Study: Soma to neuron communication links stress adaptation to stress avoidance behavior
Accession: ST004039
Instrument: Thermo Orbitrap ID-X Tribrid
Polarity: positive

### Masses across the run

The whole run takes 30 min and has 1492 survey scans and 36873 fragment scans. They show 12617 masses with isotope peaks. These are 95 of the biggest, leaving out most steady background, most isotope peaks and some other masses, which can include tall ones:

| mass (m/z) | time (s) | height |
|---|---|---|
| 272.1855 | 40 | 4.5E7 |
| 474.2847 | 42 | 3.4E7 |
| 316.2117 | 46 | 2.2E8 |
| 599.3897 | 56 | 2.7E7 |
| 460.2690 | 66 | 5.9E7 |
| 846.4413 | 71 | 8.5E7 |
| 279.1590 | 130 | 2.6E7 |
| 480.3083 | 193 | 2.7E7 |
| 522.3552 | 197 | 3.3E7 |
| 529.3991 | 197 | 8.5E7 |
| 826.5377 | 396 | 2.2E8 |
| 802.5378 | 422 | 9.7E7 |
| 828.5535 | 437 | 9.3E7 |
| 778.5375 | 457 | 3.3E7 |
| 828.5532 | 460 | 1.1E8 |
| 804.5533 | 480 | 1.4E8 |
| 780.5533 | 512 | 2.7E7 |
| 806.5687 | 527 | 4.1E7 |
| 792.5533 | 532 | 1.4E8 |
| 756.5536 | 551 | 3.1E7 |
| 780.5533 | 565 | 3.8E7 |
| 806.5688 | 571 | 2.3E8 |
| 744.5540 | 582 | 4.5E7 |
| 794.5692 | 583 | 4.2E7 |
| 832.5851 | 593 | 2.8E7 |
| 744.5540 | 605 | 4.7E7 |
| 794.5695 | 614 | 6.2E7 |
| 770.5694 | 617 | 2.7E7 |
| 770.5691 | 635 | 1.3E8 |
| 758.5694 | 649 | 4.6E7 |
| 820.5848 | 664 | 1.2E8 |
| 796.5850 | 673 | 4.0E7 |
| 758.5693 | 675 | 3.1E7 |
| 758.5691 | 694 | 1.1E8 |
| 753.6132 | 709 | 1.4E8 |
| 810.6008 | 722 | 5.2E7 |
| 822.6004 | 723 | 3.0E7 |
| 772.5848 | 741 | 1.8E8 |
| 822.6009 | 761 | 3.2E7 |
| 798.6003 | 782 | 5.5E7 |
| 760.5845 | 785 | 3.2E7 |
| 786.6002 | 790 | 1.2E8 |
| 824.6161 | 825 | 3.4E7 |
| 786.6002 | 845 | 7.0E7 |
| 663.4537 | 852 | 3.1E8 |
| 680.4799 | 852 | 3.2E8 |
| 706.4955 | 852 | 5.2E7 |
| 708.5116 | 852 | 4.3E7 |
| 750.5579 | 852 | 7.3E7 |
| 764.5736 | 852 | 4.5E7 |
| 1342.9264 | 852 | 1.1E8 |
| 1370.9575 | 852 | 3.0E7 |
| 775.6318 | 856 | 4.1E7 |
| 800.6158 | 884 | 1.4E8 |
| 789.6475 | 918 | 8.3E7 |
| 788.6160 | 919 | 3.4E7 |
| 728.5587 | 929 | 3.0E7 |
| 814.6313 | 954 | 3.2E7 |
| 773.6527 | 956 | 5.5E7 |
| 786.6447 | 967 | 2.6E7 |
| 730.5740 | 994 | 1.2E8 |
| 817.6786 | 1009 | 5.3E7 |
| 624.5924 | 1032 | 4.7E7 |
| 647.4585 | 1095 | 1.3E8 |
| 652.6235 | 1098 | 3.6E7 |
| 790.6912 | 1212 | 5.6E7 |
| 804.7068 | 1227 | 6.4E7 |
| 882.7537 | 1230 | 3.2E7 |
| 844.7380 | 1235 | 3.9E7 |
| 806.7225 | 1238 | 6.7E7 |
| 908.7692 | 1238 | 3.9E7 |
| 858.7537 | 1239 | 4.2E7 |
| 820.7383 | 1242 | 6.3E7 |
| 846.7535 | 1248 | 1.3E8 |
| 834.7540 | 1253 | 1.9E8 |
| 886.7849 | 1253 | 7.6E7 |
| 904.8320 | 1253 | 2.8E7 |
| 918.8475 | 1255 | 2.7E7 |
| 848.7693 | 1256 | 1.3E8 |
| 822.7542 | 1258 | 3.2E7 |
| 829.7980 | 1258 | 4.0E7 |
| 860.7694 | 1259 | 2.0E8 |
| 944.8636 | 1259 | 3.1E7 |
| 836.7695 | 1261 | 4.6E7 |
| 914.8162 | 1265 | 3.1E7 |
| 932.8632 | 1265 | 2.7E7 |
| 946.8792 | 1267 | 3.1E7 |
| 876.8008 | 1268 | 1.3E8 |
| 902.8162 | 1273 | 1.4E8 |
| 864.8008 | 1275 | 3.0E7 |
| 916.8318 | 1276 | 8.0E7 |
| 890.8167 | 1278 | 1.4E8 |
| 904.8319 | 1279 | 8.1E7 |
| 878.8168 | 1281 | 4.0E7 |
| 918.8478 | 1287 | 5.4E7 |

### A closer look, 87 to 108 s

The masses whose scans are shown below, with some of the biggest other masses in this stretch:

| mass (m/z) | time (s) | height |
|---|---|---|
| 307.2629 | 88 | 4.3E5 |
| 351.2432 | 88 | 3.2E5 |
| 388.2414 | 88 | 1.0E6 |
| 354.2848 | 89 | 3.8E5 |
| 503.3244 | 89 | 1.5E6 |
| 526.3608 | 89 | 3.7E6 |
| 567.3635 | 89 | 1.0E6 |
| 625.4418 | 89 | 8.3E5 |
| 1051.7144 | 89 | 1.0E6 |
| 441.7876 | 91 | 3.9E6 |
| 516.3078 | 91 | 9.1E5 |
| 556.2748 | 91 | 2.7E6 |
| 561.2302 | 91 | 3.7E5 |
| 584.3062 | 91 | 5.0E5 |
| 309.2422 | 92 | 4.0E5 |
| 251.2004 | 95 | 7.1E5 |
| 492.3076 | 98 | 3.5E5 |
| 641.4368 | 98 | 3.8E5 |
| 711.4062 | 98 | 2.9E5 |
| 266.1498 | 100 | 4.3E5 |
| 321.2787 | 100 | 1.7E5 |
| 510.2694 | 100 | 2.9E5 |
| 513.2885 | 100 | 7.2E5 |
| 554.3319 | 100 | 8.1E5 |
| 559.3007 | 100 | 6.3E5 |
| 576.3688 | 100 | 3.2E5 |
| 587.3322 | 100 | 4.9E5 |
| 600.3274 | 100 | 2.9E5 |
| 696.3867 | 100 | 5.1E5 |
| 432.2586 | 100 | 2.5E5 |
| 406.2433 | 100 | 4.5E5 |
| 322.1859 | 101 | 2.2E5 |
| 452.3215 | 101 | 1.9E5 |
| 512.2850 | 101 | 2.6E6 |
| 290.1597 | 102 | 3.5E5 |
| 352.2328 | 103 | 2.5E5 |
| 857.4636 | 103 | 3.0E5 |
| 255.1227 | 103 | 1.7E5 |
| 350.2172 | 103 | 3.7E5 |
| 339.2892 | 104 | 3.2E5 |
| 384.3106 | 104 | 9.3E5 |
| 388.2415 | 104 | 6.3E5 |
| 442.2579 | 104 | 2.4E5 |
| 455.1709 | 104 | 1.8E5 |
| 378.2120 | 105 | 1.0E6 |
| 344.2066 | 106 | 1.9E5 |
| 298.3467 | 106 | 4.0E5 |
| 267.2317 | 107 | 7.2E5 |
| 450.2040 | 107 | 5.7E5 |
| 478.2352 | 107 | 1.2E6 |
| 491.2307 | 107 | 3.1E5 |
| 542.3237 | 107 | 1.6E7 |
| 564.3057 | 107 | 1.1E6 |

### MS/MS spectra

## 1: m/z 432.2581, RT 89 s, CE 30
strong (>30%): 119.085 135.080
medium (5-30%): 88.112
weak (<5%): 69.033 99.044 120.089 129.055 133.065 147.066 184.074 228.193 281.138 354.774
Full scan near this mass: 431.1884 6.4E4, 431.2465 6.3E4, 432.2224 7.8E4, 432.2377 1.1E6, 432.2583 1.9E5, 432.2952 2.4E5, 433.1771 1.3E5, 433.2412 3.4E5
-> Candidate ion formulas, none certain: C21H38NO8+ 0.28. Small ions: 135.080 C9H11O+, 119.085 C9H11+, 88.112 C5H14N+. The spectrum may be mixed.

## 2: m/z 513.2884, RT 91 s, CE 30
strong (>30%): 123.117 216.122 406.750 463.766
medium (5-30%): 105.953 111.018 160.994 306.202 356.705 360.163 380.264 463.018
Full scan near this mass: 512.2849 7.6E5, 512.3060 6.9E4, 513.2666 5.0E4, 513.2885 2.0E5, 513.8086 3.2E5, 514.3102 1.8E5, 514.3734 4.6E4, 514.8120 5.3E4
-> Tentative composition C26H42NO9+. What was isolated is the M+1 isotope of that ion. The spectrum may be mixed.

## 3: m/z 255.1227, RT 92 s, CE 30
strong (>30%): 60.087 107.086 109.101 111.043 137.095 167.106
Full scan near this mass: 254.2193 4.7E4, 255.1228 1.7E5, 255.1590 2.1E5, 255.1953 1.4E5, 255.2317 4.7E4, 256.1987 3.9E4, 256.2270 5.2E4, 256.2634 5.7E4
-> Fragments: 111.043 C6H7O2+, 107.086 C8H11+. Tentative composition C13H19O5+. The spectrum may be mixed.
Ranked candidates for C13H18O5 [M+H]+:
COCOC(=O)C1C(C)C=CC2COC(=O)C21C (0.13)
none of these (0.87)

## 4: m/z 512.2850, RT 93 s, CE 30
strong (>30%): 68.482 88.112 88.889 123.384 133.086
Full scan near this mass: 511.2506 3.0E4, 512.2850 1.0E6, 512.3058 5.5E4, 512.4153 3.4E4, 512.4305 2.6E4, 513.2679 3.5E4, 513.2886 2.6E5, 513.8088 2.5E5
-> Tentative composition C26H42NO9+. A better scan would help confirm this. Some main peaks are unassigned, so the spectrum may be mixed.

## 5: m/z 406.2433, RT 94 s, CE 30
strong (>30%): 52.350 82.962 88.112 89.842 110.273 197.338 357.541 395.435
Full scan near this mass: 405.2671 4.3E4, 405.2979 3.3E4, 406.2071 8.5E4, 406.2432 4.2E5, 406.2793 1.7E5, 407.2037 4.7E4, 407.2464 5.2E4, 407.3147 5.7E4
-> Tentative composition C19H36NO8+. A better scan would help confirm this. Some main peaks are unassigned, so the spectrum may be mixed.

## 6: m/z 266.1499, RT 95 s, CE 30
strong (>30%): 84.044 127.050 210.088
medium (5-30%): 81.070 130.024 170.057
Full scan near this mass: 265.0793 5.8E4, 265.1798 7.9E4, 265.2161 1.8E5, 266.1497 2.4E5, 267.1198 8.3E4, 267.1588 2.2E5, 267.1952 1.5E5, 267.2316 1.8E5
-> Assigned ions: 210.088 C9H12N3O3+, 127.050 C5H7N2O2+, 84.044 C4H6NO+. Likely formula C13H19N3O3 ([M+H]+, ion C13H20N3O3+).
Ranked candidates for C13H19N3O3 [M+H]+:
C=CCn1c(=O)n(CC=C)c(=O)n(C(C)(C)C)c1=O (in silico) (0.10)
1-butyl-3,5-bis(prop-2-enyl)-1,3,5-triazinane-2,4,6-trione, C=CCn1c(=O)n(CC=C)c(=O)n(CCCC)c1=O (0.04)
none of these (0.86)

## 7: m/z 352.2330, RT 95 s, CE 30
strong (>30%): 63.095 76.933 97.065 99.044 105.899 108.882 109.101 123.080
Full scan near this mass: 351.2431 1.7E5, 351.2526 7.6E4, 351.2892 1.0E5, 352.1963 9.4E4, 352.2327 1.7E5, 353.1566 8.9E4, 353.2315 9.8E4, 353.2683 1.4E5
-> Tentative composition C16H34NO7+. A better scan would help confirm this. The spectrum may be mixed.

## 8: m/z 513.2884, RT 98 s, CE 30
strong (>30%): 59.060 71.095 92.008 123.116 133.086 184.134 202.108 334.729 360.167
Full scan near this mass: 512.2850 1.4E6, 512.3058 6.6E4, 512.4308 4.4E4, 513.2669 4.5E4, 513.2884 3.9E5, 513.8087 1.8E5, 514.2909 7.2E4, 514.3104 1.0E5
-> Tentative composition C26H42NO9+. What was isolated is the M+1 isotope of that ion.

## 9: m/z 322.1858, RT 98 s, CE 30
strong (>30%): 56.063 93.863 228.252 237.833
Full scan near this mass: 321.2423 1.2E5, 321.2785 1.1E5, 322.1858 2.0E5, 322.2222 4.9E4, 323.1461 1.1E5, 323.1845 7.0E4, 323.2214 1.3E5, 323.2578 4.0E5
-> Tentative composition C14H28NO7+. This ion alone may not settle the call. Some main peaks are unassigned, so the spectrum may be mixed.

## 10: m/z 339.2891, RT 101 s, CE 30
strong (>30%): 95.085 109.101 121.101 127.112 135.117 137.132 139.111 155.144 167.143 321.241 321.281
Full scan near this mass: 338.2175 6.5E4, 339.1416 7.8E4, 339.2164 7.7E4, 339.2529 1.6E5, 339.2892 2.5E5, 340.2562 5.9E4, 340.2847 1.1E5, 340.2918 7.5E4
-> Assigned product ions: 137.132 C10H17+, 109.101 C8H13+. Composition C21H39O3+; not identified further.
Ranked candidates for C21H38O3 [M+H]+:
CC(CCOC=O)CCC1C(C)(O)CCC2C(C)(C)CCCC21C (0.16)
[(E)-prop-1-enyl] (Z)-12-hydroxyoctadec-9-enoate, CC=COC(=O)CCCCCCCC=CCC(O)CCCCCC (0.04)
none of these (0.80)

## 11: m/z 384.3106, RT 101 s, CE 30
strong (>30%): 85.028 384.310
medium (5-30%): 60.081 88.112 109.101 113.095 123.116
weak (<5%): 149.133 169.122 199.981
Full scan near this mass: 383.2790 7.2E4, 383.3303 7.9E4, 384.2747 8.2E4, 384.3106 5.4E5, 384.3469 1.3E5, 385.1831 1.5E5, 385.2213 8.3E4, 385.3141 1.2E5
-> Fragment formulas: 88.112 C5H14N+, 85.028 C4H5O2+, 60.081 C3H10N+. Composition C22H42NO4+; not identified further. Class: Fatty Acyls.

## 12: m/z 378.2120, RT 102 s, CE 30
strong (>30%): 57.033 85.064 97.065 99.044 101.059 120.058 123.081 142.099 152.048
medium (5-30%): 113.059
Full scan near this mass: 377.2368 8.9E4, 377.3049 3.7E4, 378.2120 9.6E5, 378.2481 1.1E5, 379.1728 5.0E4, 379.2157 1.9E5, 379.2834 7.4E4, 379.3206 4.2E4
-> Assigned product ions: 123.081 C8H11O+, 101.059 C5H9O2+, 99.044 C5H7O2+, 97.065 C6H9O+, 85.064 C5H9O+, 57.033 C3H5O+. Composition C17H32NO8+; not identified further.

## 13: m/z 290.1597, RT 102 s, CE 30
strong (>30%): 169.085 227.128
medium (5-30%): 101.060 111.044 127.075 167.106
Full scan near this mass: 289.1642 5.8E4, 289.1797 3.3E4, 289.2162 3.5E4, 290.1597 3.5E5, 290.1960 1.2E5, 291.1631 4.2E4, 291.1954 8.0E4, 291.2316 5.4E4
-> Peaks explained: 227.128 C12H19O4+, 169.085 C9H13O3+, 167.106 C10H15O2+. Likely formula C13H20O6 ([M+NH4]+, ion C13H24NO6+).
Ranked candidates for C13H20O6 [M+NH4]+:
6,8-dioxotridecanedioic acid, O=C(O)CCCCC(=O)CC(=O)CCCCC(=O)O (0.05)
CCC1CC(=O)OC(C)CC(=O)OC(C)CC(=O)O1 (0.03)
CC(C)(CC(=O)CC(=O)CC(C)(C)C(=O)O)C(=O)O (in silico) (0.03)
none of these (0.89)

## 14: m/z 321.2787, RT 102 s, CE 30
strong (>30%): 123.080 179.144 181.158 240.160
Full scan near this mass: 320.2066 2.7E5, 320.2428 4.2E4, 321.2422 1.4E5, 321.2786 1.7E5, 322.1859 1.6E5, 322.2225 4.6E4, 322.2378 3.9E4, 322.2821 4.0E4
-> Assigned product ions: 181.158 C12H21O+, 179.144 C12H19O+, 123.080 C8H11O+. Composition C21H37O2+; not identified further.

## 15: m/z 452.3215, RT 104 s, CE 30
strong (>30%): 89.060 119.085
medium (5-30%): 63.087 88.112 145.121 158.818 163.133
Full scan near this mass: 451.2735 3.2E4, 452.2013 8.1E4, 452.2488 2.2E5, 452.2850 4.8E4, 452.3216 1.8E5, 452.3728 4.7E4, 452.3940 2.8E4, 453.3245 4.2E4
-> Assigned product ions: 163.133 C8H19O3+, 145.121 C8H17O2+, 119.085 C9H11+, 89.060 C4H9O2+. Composition C22H46NO8+; not identified further.

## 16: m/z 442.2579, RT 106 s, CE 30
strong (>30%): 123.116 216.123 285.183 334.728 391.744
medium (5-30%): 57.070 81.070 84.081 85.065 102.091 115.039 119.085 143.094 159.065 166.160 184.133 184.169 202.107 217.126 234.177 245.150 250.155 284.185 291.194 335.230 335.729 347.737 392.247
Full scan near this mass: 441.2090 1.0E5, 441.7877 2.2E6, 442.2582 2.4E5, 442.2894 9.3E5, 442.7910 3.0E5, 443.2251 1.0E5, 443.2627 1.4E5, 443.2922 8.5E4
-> Small ions: 159.065 C7H11O4+, 123.116 C9H15+, 119.085 C9H11+, 84.081 C5H10N+, 81.070 C6H9+. The spectrum may be mixed.

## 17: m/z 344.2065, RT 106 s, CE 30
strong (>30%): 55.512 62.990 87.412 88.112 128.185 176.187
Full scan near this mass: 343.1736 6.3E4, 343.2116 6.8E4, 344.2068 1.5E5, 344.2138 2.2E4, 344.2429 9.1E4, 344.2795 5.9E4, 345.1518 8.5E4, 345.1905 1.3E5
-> Tentative composition C17H30NO6+. This ion alone may not settle the call. Some main peaks are unassigned, so the spectrum may be mixed. The spectrum may be mixed.

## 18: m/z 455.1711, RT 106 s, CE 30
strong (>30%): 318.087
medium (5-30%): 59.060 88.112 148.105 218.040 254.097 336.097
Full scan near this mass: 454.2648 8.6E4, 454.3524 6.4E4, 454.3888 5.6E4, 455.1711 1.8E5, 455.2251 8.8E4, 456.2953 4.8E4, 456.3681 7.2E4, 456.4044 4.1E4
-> Small ions: 88.112 C5H14N+, 59.060 C2H7N2+. The spectrum may be mixed.

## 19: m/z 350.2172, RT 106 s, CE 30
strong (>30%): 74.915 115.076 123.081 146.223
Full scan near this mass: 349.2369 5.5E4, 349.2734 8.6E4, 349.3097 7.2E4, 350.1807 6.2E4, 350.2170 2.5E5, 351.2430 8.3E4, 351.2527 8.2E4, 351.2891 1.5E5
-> Composition C16H32NO7+; not identified further. A better scan would help confirm this.

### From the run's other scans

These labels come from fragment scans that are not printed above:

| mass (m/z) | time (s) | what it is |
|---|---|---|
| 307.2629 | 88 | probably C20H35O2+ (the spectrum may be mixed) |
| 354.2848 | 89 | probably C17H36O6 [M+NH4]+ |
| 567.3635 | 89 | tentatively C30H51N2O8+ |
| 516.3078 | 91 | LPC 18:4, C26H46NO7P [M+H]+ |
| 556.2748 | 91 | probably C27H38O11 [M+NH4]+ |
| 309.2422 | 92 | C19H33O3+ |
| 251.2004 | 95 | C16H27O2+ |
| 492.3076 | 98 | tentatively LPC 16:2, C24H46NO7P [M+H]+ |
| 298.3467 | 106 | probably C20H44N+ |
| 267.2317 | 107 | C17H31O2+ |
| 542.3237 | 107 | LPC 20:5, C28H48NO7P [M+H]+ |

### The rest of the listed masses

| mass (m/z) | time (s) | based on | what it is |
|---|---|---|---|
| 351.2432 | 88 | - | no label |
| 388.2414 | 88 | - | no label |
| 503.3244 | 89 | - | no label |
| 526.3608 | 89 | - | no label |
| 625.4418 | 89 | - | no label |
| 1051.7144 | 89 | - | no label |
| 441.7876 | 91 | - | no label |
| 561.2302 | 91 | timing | probably [M+Na]+ of the molecule that gives 556.2748 (C27H38O11) |
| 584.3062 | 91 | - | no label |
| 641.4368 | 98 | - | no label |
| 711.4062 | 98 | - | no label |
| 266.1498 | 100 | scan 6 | probably C13H19N3O3 [M+H]+ |
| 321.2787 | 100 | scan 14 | C21H37O2+ |
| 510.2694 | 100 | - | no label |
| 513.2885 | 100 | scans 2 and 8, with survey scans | probably an isotope peak of 512.2850 |
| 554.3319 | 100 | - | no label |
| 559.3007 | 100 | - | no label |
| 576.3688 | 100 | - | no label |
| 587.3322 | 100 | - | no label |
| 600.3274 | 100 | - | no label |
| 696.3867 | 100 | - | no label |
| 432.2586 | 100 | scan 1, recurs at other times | no label (perhaps background, or a peak's tail) |
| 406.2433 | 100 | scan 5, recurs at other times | tentatively C19H36NO8+ (the spectrum may be mixed) (perhaps background, or a peak's tail) |
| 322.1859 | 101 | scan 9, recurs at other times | tentatively C14H28NO7+ (the spectrum may be mixed) (perhaps background, or a peak's tail) |
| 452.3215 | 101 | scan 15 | C22H46NO8+ |
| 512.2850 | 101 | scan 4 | tentatively C26H42NO9+ (the spectrum may be mixed) |
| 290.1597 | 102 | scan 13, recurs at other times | probably C13H20O6 [M+NH4]+ (perhaps background, or a peak's tail) |
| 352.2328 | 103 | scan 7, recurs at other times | tentatively C16H34NO7+ (the spectrum may be mixed) (perhaps background, or a peak's tail) |
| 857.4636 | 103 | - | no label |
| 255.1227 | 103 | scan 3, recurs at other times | tentatively C13H19O5+ (the spectrum may be mixed) (perhaps background, or a peak's tail) |
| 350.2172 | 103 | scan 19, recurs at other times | probably C16H32NO7+ (perhaps background, or a peak's tail) |
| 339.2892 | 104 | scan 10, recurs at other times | C21H39O3+ (perhaps background, or a peak's tail) |
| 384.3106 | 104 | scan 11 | C22H42NO4+ |
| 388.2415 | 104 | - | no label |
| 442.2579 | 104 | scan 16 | no label |
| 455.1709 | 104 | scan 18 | no label |
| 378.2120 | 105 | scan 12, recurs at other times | C17H32NO8+ (perhaps background, or a peak's tail) |
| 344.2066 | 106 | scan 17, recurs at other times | tentatively C17H30NO6+ (the spectrum may be mixed) (perhaps background, or a peak's tail) |
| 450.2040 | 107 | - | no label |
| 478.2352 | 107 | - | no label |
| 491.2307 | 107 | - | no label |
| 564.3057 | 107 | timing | probably [M+Na]+ of the molecule that gives 542.3237 (LPC 20:5) |

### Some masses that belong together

- At 91 s, 2 masses probably come from one molecule, C27H38O11: 556.2748 [M+NH4]+ and 561.2302 [M+Na]+.
- At 107 s, 2 masses probably come from one molecule, LPC 20:5 (C28H48NO7P): 542.3237 [M+H]+ and 564.3057 [M+Na]+.